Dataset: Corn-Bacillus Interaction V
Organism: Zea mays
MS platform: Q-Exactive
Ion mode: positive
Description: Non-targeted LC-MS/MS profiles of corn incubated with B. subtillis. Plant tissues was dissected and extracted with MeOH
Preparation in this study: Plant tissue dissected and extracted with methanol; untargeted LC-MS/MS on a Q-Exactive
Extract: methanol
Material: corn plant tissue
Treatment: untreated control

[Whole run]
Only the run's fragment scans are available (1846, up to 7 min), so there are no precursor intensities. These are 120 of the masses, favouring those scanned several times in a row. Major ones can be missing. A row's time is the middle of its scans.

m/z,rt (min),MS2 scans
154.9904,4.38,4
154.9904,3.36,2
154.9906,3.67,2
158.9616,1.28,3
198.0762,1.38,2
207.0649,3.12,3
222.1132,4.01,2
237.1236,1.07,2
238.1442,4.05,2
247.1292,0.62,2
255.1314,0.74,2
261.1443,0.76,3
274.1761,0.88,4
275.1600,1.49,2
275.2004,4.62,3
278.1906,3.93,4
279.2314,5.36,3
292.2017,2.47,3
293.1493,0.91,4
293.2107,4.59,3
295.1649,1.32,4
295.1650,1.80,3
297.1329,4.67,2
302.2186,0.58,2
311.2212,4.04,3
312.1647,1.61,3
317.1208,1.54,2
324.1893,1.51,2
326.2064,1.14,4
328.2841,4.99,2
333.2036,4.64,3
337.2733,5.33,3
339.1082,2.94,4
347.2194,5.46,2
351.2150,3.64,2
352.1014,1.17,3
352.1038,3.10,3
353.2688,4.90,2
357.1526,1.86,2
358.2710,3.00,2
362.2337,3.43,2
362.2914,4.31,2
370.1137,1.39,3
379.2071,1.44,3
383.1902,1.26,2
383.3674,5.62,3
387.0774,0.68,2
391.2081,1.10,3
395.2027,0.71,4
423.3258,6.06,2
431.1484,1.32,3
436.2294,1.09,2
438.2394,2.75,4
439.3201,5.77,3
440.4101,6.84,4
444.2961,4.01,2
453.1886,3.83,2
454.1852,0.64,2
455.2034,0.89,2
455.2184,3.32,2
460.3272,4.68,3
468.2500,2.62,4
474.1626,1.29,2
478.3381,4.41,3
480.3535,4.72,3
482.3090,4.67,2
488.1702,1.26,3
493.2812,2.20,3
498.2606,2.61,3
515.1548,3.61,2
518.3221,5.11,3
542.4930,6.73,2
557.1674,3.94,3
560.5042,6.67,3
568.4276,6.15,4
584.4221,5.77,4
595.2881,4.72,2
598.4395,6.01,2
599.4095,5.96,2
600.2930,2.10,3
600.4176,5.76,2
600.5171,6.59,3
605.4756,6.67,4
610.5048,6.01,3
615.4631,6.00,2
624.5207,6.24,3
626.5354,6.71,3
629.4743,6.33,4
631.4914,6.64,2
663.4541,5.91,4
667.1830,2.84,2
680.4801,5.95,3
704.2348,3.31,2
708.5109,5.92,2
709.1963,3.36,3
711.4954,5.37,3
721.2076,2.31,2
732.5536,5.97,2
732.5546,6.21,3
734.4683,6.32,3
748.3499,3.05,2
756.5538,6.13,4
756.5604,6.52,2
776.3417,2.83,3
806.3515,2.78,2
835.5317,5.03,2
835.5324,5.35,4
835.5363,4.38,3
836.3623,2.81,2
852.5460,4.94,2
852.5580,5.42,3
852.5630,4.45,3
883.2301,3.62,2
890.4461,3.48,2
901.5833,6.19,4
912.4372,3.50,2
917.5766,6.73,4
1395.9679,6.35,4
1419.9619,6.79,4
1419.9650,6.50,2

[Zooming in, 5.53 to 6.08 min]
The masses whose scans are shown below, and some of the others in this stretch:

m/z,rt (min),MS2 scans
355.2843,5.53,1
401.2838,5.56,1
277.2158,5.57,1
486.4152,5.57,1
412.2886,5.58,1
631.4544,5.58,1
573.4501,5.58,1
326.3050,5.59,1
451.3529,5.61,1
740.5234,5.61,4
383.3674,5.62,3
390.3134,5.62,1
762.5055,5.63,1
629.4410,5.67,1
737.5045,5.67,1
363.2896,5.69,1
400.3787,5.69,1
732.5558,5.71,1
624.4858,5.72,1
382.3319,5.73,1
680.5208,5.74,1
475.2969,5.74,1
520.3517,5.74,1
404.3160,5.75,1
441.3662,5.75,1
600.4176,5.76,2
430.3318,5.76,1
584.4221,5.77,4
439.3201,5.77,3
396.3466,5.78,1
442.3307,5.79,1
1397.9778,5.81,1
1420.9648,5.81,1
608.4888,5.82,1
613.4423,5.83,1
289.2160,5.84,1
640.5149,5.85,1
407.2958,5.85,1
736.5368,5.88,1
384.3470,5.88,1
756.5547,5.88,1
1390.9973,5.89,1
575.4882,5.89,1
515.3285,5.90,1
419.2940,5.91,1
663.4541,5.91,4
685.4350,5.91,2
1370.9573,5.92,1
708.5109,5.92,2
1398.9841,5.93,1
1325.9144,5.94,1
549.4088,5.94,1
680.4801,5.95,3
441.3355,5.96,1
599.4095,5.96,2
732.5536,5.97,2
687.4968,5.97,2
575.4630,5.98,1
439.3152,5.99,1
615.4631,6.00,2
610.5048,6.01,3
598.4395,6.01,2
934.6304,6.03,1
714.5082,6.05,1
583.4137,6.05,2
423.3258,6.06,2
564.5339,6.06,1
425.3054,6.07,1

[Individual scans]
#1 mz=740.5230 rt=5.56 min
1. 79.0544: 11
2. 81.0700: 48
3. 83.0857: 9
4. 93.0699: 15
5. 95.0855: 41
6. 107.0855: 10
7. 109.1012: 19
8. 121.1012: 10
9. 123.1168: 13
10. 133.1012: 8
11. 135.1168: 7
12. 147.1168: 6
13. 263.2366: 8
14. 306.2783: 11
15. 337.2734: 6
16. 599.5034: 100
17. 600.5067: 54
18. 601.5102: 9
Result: phosphatidylethanolamine; PE 36:4; C41H74NO8P; [M+H]+.
Fragment ions:
- 79.0544: C6H7+
- 81.0700: C6H9+
- 83.0857: C6H11+
- 93.0699: C7H9+
- 95.0855: C7H11+
- 107.0855: C8H11+
- 109.1012: C8H13+
- 121.1012: C9H13+
- 123.1168: C9H15+
- 133.1012: C10H13+
- 135.1168: C10H15+
- 147.1168: C11H15+
- 263.2366: C18H31O+
- 306.2783: C20H36NO+
- 337.2734: C21H37O3+
- 599.5034: C39H67O4+

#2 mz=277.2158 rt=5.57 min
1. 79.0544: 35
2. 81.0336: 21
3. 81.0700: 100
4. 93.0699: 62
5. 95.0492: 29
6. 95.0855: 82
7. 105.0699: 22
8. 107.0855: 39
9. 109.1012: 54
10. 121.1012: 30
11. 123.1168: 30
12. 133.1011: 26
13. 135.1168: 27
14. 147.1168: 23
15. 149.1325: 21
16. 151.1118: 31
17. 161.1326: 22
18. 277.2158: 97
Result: Ion formula C18H29O2+; adduct and structure open. Estimated probability 1.00.
Fragment ions:
- 79.0544: C6H7+
- 81.0336: C5H5O+
- 81.0700: C6H9+
- 93.0699: C7H9+
- 95.0492: C6H7O+
- 95.0855: C7H11+
- 105.0699: C8H9+
- 107.0855: C8H11+
- 109.1012: C8H13+
- 121.1012: C9H13+
- 123.1168: C9H15+
- 133.1011: C10H13+
- 135.1168: C10H15+
- 147.1168: C11H15+
- 149.1325: C11H17+
- 151.1118: C10H15O+
- 161.1326: C12H17+
- 277.2158: precursor

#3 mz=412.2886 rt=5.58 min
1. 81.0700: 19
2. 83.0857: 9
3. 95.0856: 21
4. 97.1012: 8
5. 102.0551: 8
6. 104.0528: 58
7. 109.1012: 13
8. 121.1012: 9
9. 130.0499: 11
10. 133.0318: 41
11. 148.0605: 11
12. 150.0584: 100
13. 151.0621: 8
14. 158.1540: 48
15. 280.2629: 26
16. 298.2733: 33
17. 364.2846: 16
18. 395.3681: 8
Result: C23H41NO3S, [M+H]+: FA 18:2 amide of methionine or an isomer (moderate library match). The chain is known only by its carbons and double bonds. (N-acyl amide).
Fragment ions:
- 81.0700: C6H9+
- 83.0857: C6H11+
- 95.0856: C7H11+
- 97.1012: C7H13+
- 102.0551: C4H8NO2+
- 104.0528: C4H10NS+
- 109.1012: C8H13+
- 121.1012: C9H13+
- 133.0318: C5H9O2S+
- 150.0584: C5H12NO2S+
- 364.2846: C22H38NO3+ loss of CH4S

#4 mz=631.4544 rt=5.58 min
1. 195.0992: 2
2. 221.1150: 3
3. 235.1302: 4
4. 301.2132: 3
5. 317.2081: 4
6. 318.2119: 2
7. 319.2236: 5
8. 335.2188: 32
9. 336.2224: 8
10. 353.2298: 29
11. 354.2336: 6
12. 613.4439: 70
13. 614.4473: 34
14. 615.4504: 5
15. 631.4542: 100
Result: C36H64NaO7+; most likely C36H64O7 as [M+Na]+. No structure assigned. Estimated probability 0.94. Likely class: Fatty Acyls.
Fragment ions:
- 221.1150: C11H18NaO3+
- 235.1302: C12H20NaO3+
- 301.2132: C18H30NaO2+
- 317.2081: C18H30NaO3+
- 319.2236: C18H32NaO3+
- 335.2188: C18H32NaO4+
- 613.4439: C36H62NaO6+ loss of H2O
- 631.4542: precursor

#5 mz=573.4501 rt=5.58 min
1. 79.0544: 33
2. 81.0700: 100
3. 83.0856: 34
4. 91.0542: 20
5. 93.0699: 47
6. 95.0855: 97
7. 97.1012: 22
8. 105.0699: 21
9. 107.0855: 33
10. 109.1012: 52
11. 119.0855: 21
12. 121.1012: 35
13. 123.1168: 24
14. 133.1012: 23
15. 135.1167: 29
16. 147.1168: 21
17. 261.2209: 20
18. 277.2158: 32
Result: Level 4: C36H60O5 | [M+H]+.
Fragment ions:
- 79.0544: C6H7+
- 81.0700: C6H9+
- 83.0856: C6H11+
- 91.0542: C7H7+
- 93.0699: C7H9+
- 95.0855: C7H11+
- 97.1012: C7H13+
- 105.0699: C8H9+
- 107.0855: C8H11+
- 109.1012: C8H13+
- 119.0855: C9H11+
- 121.1012: C9H13+
- 123.1168: C9H15+
- 133.1012: C10H13+
- 135.1167: C10H15+
- 147.1168: C11H15+
- 261.2209: C18H29O+
- 277.2158: C18H29O2+

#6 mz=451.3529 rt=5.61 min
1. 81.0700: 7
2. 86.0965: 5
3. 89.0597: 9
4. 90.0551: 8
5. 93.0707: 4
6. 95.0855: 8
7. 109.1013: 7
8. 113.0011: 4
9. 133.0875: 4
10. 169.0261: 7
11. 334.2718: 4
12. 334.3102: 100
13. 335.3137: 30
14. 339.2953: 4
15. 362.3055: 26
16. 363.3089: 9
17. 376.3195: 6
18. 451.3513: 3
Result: C26H47N2O4+; most likely C26H46N2O4 as [M+H]+. No structure assigned. Estimated probability 0.95. Likely class: Carboxylic acids and derivatives.
Fragment ions:
- 81.0700: C6H9+
- 86.0965: C5H12N+
- 90.0551: C3H8NO2+
- 95.0855: C7H11+
- 109.1013: C8H13+
- 334.2718: C21H36NO2+
- 334.3102: C22H40NO+
- 362.3055: C23H40NO2+ loss of C3H7NO2
- 376.3195: C24H42NO2+ loss of C2H5NO2
- 451.3513: precursor

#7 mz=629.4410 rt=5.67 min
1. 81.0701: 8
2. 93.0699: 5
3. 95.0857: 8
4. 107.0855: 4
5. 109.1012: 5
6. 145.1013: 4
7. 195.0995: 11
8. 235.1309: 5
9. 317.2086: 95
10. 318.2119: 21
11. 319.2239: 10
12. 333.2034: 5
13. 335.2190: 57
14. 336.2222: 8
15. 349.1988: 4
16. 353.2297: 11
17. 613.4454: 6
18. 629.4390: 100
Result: C36H62NaO7+; most likely C36H62O7 as [M+Na]+. No structure assigned. Estimated probability 0.83. Likely class: Fatty Acyls.
Fragment ions:
- 81.0701: C6H9+
- 93.0699: C7H9+
- 95.0857: C7H11+
- 107.0855: C8H11+
- 109.1012: C8H13+
- 145.1013: C11H13+
- 195.0995: C9H16NaO3+
- 235.1309: C12H20NaO3+
- 317.2086: C18H30NaO3+
- 319.2239: C18H32NaO3+
- 333.2034: C18H30NaO4+
- 335.2190: C18H32NaO4+
- 629.4390: precursor

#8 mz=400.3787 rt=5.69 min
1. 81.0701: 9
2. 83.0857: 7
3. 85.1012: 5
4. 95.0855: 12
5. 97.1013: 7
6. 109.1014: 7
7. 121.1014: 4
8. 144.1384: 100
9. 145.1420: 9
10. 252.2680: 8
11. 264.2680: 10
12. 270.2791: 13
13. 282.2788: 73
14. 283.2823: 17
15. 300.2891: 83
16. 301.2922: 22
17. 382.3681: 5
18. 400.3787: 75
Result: C24H50NO3+; most likely C24H49NO3 as [M+H]+. No structure assigned. Estimated probability 0.80.
Fragment ions:
- 81.0701: C6H9+
- 83.0857: C6H11+
- 85.1012: C6H13+
- 95.0855: C7H11+
- 97.1013: C7H13+
- 109.1014: C8H13+
- 121.1014: C9H13+
- 144.1384: C8H18NO+
- 252.2680: C17H34N+
- 270.2791: C17H36NO+
- 282.2788: C18H36NO+
- 300.2891: C18H38NO2+
- 382.3681: C24H48NO2+ loss of H2O
- 400.3787: precursor

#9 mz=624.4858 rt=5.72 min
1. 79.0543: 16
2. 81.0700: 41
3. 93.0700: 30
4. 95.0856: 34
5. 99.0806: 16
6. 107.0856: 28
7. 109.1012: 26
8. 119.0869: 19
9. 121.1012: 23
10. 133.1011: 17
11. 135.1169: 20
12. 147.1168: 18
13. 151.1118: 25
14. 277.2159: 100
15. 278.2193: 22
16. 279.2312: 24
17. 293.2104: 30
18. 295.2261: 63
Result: Appears at about the same time as scan 7, and the two masses fit one molecule, C36H62O7, as [M+Na]+ there and [M+NH4]+ here. The ion is then C36H66NO7+.
Fragment ions:
- 79.0543: C6H7+
- 81.0700: C6H9+
- 93.0700: C7H9+
- 95.0856: C7H11+
- 99.0806: C6H11O+
- 107.0856: C8H11+
- 109.1012: C8H13+
- 121.1012: C9H13+
- 133.1011: C10H13+
- 135.1169: C10H15+
- 147.1168: C11H15+
- 151.1118: C10H15O+
- 277.2159: C18H29O2+
- 279.2312: C18H31O2+
- 293.2104: C18H29O3+
- 295.2261: C18H31O3+

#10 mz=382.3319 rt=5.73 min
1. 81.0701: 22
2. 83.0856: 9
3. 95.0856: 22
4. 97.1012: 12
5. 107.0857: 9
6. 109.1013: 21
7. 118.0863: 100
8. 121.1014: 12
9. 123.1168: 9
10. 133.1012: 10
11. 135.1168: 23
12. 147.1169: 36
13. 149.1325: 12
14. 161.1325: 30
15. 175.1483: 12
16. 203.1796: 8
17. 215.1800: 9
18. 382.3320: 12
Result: A weak lead: FA 18:1 amide of norvaline, C23H43NO3, [M+H]+. Estimated probability 0.55.
Fragment ions:
- 81.0701: C6H9+
- 83.0856: C6H11+
- 95.0856: C7H11+
- 97.1012: C7H13+
- 107.0857: C8H11+
- 109.1013: C8H13+
- 118.0863: C5H12NO2+
- 121.1014: C9H13+
- 123.1168: C9H15+
- 133.1012: C10H13+
- 135.1168: C10H15+
- 147.1169: C11H15+
- 149.1325: C11H17+
- 161.1325: C12H17+
- 175.1483: C13H19+
- 203.1796: C15H23+
- 382.3320: precursor

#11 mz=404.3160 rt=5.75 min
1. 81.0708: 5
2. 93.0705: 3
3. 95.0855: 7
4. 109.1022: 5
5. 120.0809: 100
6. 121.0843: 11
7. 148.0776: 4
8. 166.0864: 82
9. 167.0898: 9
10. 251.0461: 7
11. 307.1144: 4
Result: Comes out with scan 10, and together they fit one molecule, C23H43NO3, as [M+H]+ there and [M+Na]+ here. From this scan alone: [M+H]+ of C25H41NO3; probably Phe-C16:0, CCCCCCCCCCCCCCCC(=O)NC(Cc1ccccc1)C(=O)O or a near isomer. Estimated probability 0.87. Likely class: Carboxylic acids and derivatives.
Fragment ions:
- 81.0708: C6H9+
- 95.0855: C7H11+
- 109.1022: C8H13+
- 120.0809: C8H10N+
- 166.0864: C9H12NO2+

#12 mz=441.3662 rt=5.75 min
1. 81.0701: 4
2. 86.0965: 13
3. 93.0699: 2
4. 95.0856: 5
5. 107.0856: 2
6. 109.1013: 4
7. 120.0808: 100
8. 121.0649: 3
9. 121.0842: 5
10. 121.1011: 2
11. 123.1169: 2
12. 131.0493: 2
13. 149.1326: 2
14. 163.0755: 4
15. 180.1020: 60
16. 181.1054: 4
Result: Best ion formula, uncertain: C25H49N2O4+. A better scan would help confirm this. Estimated probability 0.64.
Fragment ions:
- 81.0701: C6H9+
- 86.0965: C5H12N+
- 95.0856: C7H11+
- 109.1013: C8H13+
- 120.0808: C8H10N+
- 180.1020: C10H14NO2+

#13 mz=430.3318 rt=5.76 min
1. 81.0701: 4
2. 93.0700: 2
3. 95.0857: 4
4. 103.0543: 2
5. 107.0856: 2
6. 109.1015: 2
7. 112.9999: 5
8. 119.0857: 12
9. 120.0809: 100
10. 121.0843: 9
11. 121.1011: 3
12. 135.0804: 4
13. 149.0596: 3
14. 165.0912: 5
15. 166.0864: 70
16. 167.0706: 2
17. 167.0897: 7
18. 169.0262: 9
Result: C27H44NO3+; most likely C27H43NO3 as [M+H]+. No structure assigned. Estimated probability 0.97. Likely class: Carboxylic acids and derivatives.
Fragment ions:
- 119.0857: C9H11+
- 120.0809: C8H10N+
- 165.0912: C10H13O2+
- 166.0864: C9H12NO2+

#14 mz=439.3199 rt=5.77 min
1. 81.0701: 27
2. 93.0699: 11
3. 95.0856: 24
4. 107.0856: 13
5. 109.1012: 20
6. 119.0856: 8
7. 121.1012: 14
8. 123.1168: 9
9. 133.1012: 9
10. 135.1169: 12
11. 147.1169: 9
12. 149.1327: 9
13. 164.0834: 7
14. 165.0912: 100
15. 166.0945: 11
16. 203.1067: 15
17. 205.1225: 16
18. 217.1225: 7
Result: Ion formula C29H43O3+; adduct and structure open. Estimated probability 1.00. Likely class: Prenol lipids.
Structure candidates, most likely first:
- CC(=CCCC(C)=CCCC1(C)CCc2c(C)c(O)c(C)c(C)c2O1)CCC=C(CO)CO as [M+H-H2O]+ 0.15
- CC(=CCCC(C)=CCCC1(C)CCc2c(C)c(O)c(C)c(C)c2O1)CCC=C1COC1 as [M+H]+ 0.04
- CC(=CCCC(C)=CCCC(C)(O)CCc1c(C)c(O)c(C)c(C)c1O)CCC=C1COC1 as [M+H-H2O]+ 0.04
- not listed 0.77
Fragment ions:
- 81.0701: C6H9+
- 93.0699: C7H9+
- 95.0856: C7H11+
- 107.0856: C8H11+
- 109.1012: C8H13+
- 119.0856: C9H11+
- 121.1012: C9H13+
- 123.1168: C9H15+
- 133.1012: C10H13+
- 135.1169: C10H15+
- 147.1169: C11H15+
- 149.1327: C11H17+
- 165.0912: C10H13O2+
- 203.1067: C13H15O2+
- 205.1225: C13H17O2+
- 217.1225: C14H17O2+

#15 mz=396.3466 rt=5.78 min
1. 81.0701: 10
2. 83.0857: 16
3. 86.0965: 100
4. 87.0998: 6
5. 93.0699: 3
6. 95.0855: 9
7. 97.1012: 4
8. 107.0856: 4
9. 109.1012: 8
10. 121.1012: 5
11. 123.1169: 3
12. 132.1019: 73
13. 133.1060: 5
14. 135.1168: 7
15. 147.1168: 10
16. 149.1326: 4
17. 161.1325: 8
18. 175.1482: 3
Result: C24H46NO3+; most likely C24H45NO3 as [M+H]+. No structure assigned. Estimated probability 0.92. Likely class: Carboxylic acids and derivatives.
Fragment ions:
- 81.0701: C6H9+
- 83.0857: C6H11+
- 86.0965: C5H12N+
- 95.0855: C7H11+
- 97.1012: C7H13+
- 109.1012: C8H13+
- 121.1012: C9H13+
- 132.1019: C6H14NO2+
- 135.1168: C10H15+
- 147.1168: C11H15+
- 149.1326: C11H17+
- 161.1325: C12H17+

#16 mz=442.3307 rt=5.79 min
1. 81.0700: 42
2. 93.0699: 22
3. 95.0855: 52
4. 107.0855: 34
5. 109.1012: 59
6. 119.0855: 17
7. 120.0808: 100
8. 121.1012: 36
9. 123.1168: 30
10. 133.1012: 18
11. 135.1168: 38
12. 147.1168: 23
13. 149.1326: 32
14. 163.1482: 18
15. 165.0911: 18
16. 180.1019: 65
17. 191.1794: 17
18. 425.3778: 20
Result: C28H44NO3+; most likely C28H43NO3 as [M+H]+. No structure assigned. Estimated probability 0.93. Likely class: Carboxylic acids and derivatives.
Fragment ions:
- 81.0700: C6H9+
- 93.0699: C7H9+
- 95.0855: C7H11+
- 107.0855: C8H11+
- 109.1012: C8H13+
- 119.0855: C9H11+
- 120.0808: C8H10N+
- 121.1012: C9H13+
- 123.1168: C9H15+
- 133.1012: C10H13+
- 135.1168: C10H15+
- 147.1168: C11H15+
- 149.1326: C11H17+
- 163.1482: C12H19+
- 165.0911: C10H13O2+
- 180.1019: C10H14NO2+
- 191.1794: C14H23+

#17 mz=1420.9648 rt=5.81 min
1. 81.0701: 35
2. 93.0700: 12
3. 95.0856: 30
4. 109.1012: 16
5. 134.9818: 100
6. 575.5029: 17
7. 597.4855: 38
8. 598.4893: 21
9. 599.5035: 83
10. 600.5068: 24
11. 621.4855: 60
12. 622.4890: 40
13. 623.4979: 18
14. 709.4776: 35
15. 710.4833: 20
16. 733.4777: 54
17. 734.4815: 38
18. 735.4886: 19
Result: Small ions: 109.1012 C8H13+, 95.0856 C7H11+, 93.0700 C7H9+, 81.0701 C6H9+.

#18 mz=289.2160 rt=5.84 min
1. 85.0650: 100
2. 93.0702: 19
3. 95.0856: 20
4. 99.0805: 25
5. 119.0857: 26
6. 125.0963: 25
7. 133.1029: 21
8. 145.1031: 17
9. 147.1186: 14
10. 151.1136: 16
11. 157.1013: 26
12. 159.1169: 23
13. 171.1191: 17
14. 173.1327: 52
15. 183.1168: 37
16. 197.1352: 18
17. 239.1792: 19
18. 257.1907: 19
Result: Neutral losses: CH4O to 257.1907. Small ions: 173.1327 C13H17+, 159.1169 C12H15+, 157.1013 C12H13+, 119.0857 C9H11+, 95.0856 C7H11+, 93.0702 C7H9+. Ranked ion formulas (unconfirmed): C19H29O2+ 0.37.

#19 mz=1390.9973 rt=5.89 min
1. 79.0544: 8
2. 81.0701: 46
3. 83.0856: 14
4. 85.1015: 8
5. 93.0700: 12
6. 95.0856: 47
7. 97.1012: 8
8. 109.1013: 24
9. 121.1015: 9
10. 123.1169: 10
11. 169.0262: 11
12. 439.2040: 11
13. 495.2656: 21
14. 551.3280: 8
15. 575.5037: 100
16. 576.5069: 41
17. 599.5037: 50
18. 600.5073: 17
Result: Small ions: 123.1169 C9H15+, 121.1015 C9H13+, 109.1013 C8H13+, 97.1012 C7H13+, 95.0856 C7H11+, 93.0700 C7H9+, 85.1015 C6H13+, 83.0856 C6H11+, 81.0701 C6H9+, 79.0544 C6H7+.

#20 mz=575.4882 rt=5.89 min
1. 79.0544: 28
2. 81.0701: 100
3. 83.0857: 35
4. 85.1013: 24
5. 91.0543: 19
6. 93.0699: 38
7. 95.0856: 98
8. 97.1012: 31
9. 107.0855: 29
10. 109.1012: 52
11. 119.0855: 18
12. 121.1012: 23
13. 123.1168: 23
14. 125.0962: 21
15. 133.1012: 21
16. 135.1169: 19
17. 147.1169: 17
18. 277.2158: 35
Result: Ranked ion formulas (unconfirmed): C33H67O7+ 0.58. The first would be C33H66O7 as [M+H]+. If C33H67O7+: peaks explained: 277.2158 C18H29O2+, 147.1169 C11H15+, 135.1169 C10H15+, 133.1012 C10H13+, 125.0962 C8H13O+, 123.1168 C9H15+, 121.1012 C9H13+, 119.0855 C9H11+, 109.1012 C8H13+, 107.0855 C8H11+, 97.1012 C7H13+, 95.0856 C7H11+, 93.0699 C7H9+, 91.0543 C7H7+, 85.1013 C6H13+, 83.0857 C6H11+, 81.0701 C6H9+, 79.0544 C6H7+.

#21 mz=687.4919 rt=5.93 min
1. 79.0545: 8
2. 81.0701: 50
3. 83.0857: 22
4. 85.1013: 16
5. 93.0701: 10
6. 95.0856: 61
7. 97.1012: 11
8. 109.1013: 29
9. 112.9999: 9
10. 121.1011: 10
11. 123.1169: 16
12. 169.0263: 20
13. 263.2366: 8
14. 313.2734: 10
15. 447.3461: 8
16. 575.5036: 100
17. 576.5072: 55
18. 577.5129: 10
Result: Ion formula C38H72O8P+; adduct and structure open. Another ion of the same compound would help confirm this. Estimated probability 0.91.
Fragment ions:
- 79.0545: C6H7+
- 81.0701: C6H9+
- 83.0857: C6H11+
- 85.1013: C6H13+
- 93.0701: C7H9+
- 95.0856: C7H11+
- 97.1012: C7H13+
- 109.1013: C8H13+
- 112.9999: CH6O4P+
- 121.1011: C9H13+
- 123.1169: C9H15+
- 169.0263: C4H10O5P+
- 263.2366: C18H31O+
- 313.2734: C19H37O3+
- 447.3461: C28H47O4+
- 575.5036: C37H67O4+

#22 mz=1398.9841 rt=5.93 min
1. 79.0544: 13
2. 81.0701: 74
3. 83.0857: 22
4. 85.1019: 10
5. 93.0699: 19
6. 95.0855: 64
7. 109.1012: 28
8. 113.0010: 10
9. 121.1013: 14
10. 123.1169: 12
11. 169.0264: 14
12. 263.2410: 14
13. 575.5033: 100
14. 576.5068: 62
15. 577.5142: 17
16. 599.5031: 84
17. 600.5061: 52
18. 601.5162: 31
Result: Small ions: 123.1169 C9H15+, 121.1013 C9H13+, 109.1012 C8H13+, 95.0855 C7H11+, 93.0699 C7H9+, 85.1019 C6H13+, 83.0857 C6H11+, 81.0701 C6H9+, 79.0544 C6H7+.

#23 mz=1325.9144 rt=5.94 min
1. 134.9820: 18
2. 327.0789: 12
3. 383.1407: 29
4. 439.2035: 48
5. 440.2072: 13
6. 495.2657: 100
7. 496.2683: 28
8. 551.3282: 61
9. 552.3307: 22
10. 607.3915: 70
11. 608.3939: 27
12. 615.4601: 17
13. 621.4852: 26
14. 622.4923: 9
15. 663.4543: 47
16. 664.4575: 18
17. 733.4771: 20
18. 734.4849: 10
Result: No confident match or formula.

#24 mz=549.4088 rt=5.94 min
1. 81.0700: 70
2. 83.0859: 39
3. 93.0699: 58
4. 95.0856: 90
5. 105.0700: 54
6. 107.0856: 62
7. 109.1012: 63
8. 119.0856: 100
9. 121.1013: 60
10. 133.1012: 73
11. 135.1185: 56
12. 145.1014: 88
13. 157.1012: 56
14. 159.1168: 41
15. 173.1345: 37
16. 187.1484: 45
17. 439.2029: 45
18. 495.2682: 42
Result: Best ion formula, uncertain: C40H53O+. Estimated probability 0.66.
Fragment ions:
- 81.0700: C6H9+
- 83.0859: C6H11+
- 93.0699: C7H9+
- 95.0856: C7H11+
- 105.0700: C8H9+
- 107.0856: C8H11+
- 109.1012: C8H13+
- 119.0856: C9H11+
- 121.1013: C9H13+
- 133.1012: C10H13+
- 145.1014: C11H13+
- 157.1012: C12H13+
- 159.1168: C12H15+
- 187.1484: C14H19+

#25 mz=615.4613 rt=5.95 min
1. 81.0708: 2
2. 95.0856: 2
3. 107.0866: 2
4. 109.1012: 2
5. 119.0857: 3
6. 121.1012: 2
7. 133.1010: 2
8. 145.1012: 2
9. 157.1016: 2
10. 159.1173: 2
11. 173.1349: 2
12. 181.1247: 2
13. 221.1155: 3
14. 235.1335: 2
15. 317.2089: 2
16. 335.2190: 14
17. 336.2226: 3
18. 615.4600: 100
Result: C36H64NaO6+; most likely C36H64O6 as [M+Na]+. No structure assigned. Another ion of the same compound would help confirm this. Estimated probability 0.92.
Fragment ions:
- 81.0708: C6H9+
- 95.0856: C7H11+
- 107.0866: C8H11+
- 109.1012: C8H13+
- 119.0857: C9H11+
- 121.1012: C9H13+
- 133.1010: C10H13+
- 145.1012: C11H13+
- 157.1016: C12H13+
- 159.1173: C12H15+
- 221.1155: C11H18NaO3+
- 235.1335: C14H19O3+
- 335.2190: C18H32NaO4+
- 615.4600: precursor

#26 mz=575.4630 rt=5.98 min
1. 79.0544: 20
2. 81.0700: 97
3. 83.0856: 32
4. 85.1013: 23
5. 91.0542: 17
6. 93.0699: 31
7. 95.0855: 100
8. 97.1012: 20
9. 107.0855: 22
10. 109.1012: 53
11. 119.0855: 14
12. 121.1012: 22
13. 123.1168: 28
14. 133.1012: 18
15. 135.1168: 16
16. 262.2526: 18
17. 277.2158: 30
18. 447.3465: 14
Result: Best ion formula, uncertain: C36H63O5+.
Fragment ions:
- 79.0544: C6H7+
- 81.0700: C6H9+
- 83.0856: C6H11+
- 85.1013: C6H13+
- 91.0542: C7H7+
- 93.0699: C7H9+
- 95.0855: C7H11+
- 97.1012: C7H13+
- 107.0855: C8H11+
- 109.1012: C8H13+
- 119.0855: C9H11+
- 121.1012: C9H13+
- 123.1168: C9H15+
- 133.1012: C10H13+
- 135.1168: C10H15+
- 277.2158: C18H29O2+
- 447.3465: C28H47O4+

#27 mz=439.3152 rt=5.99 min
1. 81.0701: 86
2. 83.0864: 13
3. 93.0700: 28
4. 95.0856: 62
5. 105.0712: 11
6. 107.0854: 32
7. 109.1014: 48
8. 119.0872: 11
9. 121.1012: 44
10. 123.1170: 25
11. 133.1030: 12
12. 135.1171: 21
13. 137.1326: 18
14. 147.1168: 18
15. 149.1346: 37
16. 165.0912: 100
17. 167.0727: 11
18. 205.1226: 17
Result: Small ions: 147.1168 C11H15+, 137.1326 C10H17+, 135.1171 C10H15+, 123.1170 C9H15+, 121.1012 C9H13+, 109.1014 C8H13+, 107.0854 C8H11+, 95.0856 C7H11+, 93.0700 C7H9+, 83.0864 C6H11+, 81.0701 C6H9+.

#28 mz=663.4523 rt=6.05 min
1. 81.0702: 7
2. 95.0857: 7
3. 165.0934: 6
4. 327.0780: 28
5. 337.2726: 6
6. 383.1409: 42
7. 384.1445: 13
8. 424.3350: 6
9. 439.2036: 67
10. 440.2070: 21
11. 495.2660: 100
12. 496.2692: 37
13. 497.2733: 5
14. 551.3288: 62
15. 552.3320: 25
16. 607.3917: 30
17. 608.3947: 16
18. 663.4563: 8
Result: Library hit: Tris(2,4-di-tert-butylphenyl)phosphate; C42H63O4P; [M+H]+; CC(C)(C)c1ccc(OP(=O)(Oc2ccc(C(C)(C)C)cc2C(C)(C)C)Oc2ccc(C(C)(C)C)cc2C(C)(C)C)c(C(C)(C)C)c1. Compound class: Organic acids and derivatives / Organic phosphoric acids and derivatives.
Fragment ions:
- 327.0780: C18H16O4P+
- 383.1409: C22H24O4P+
- 439.2036: C26H32O4P+
- 495.2660: C30H40O4P+
- 551.3288: C34H48O4P+
- 607.3917: C38H56O4P+ loss of C4H8
- 608.3947: C38H57O4P+•
- 663.4563: precursor

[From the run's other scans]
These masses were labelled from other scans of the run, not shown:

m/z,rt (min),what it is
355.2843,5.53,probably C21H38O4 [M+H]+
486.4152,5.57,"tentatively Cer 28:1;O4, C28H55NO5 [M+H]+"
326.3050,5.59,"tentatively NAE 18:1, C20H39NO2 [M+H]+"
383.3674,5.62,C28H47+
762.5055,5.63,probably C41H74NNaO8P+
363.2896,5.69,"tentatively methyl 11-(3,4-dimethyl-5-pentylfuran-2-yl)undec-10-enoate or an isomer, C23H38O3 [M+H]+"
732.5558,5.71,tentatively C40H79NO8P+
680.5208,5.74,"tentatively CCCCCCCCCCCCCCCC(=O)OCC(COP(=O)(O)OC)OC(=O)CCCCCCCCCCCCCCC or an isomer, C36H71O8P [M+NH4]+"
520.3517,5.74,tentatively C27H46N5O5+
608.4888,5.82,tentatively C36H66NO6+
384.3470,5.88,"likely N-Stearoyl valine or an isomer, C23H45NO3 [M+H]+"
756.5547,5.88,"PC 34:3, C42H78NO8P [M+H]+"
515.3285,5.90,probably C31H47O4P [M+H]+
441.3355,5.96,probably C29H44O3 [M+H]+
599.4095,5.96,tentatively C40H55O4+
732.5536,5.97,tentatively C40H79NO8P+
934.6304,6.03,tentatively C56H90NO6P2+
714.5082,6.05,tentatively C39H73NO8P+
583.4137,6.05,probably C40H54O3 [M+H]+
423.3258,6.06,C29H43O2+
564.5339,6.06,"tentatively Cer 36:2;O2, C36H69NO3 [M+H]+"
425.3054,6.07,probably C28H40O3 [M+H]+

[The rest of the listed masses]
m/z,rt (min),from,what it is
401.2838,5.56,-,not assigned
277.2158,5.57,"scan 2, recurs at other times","C18H29O2+ (perhaps background, or a peak's tail)"
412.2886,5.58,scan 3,"tentatively FA 18:2 amide of methionine or an isomer, C23H41NO3S [M+H]+"
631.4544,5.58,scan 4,probably C36H64O7 [M+Na]+
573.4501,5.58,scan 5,probably C36H60O5 [M+H]+
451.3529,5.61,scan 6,probably C26H46N2O4 [M+H]+
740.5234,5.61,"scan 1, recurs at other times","PE 36:4, C41H74NO8P [M+H]+ (perhaps background, or a peak's tail)"
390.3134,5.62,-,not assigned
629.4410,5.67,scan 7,probably C36H62O7 [M+Na]+
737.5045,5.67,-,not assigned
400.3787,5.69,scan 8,probably C24H49NO3 [M+H]+
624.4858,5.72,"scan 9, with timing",probably [M+NH4]+ of the molecule that gives 629.4410 (C36H62O7)
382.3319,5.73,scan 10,"tentatively FA 18:1 amide of norvaline, C23H43NO3 [M+H]+"
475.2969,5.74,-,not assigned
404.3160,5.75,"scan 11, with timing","likely Phe-C16:0 or an isomer, C25H41NO3 [M+H]+, though it may just be [M+Na]+ of the molecule that gives 382.3319 (tentatively FA 18:1 amide of norvaline)"
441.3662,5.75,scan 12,tentatively C25H49N2O4+
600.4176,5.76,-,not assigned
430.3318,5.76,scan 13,probably C27H43NO3 [M+H]+
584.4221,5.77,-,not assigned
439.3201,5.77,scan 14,C29H43O3+
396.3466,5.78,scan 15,probably C24H45NO3 [M+H]+
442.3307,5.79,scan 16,probably C28H43NO3 [M+H]+
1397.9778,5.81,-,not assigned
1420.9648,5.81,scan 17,not assigned
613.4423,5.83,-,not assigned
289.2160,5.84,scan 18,not assigned
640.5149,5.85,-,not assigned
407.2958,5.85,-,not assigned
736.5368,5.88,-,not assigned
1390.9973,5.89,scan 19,not assigned
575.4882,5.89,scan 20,not assigned
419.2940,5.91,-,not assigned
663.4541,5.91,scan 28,"putatively Tris(2,4-di-tert-butylphenyl)phosphate, C42H63O4P [M+H]+, usually a lab contaminant"
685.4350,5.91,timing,"probably [M+Na]+ of the molecule that gives 663.4541 (putatively Tris(2,4-di-tert-butylphenyl)phosphate), usually a lab contaminant"
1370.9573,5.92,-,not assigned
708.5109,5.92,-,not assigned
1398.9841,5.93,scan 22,not assigned
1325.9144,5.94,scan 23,not assigned
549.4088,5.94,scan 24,tentatively C40H53O+
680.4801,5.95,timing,"probably [M+NH4]+ of the molecule that gives 663.4541 (putatively Tris(2,4-di-tert-butylphenyl)phosphate), usually a lab contaminant"
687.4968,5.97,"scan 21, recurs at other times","probably C38H72O8P+ (perhaps background, or a peak's tail)"
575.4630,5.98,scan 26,tentatively C36H63O5+
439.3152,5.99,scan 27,not assigned
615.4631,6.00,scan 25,probably C36H64O6 [M+Na]+
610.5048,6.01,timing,probably [M+NH4]+ of the molecule that gives 615.4631 (C36H64O6)
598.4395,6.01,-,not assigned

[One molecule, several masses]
- At 5.67 min, 2 masses probably come from one molecule, C36H62O7: 629.4410 [M+Na]+ and 624.4858 [M+NH4]+.
- At 5.91 min, 3 masses probably come from one molecule, putatively Tris(2,4-di-tert-butylphenyl)phosphate (C42H63O4P), usually a lab contaminant: 663.4541 [M+H]+, 685.4350 [M+Na]+ and 680.4801 [M+NH4]+.
- At 6.00 min, 2 masses probably come from one molecule, C36H64O6: 615.4631 [M+Na]+ and 610.5048 [M+NH4]+.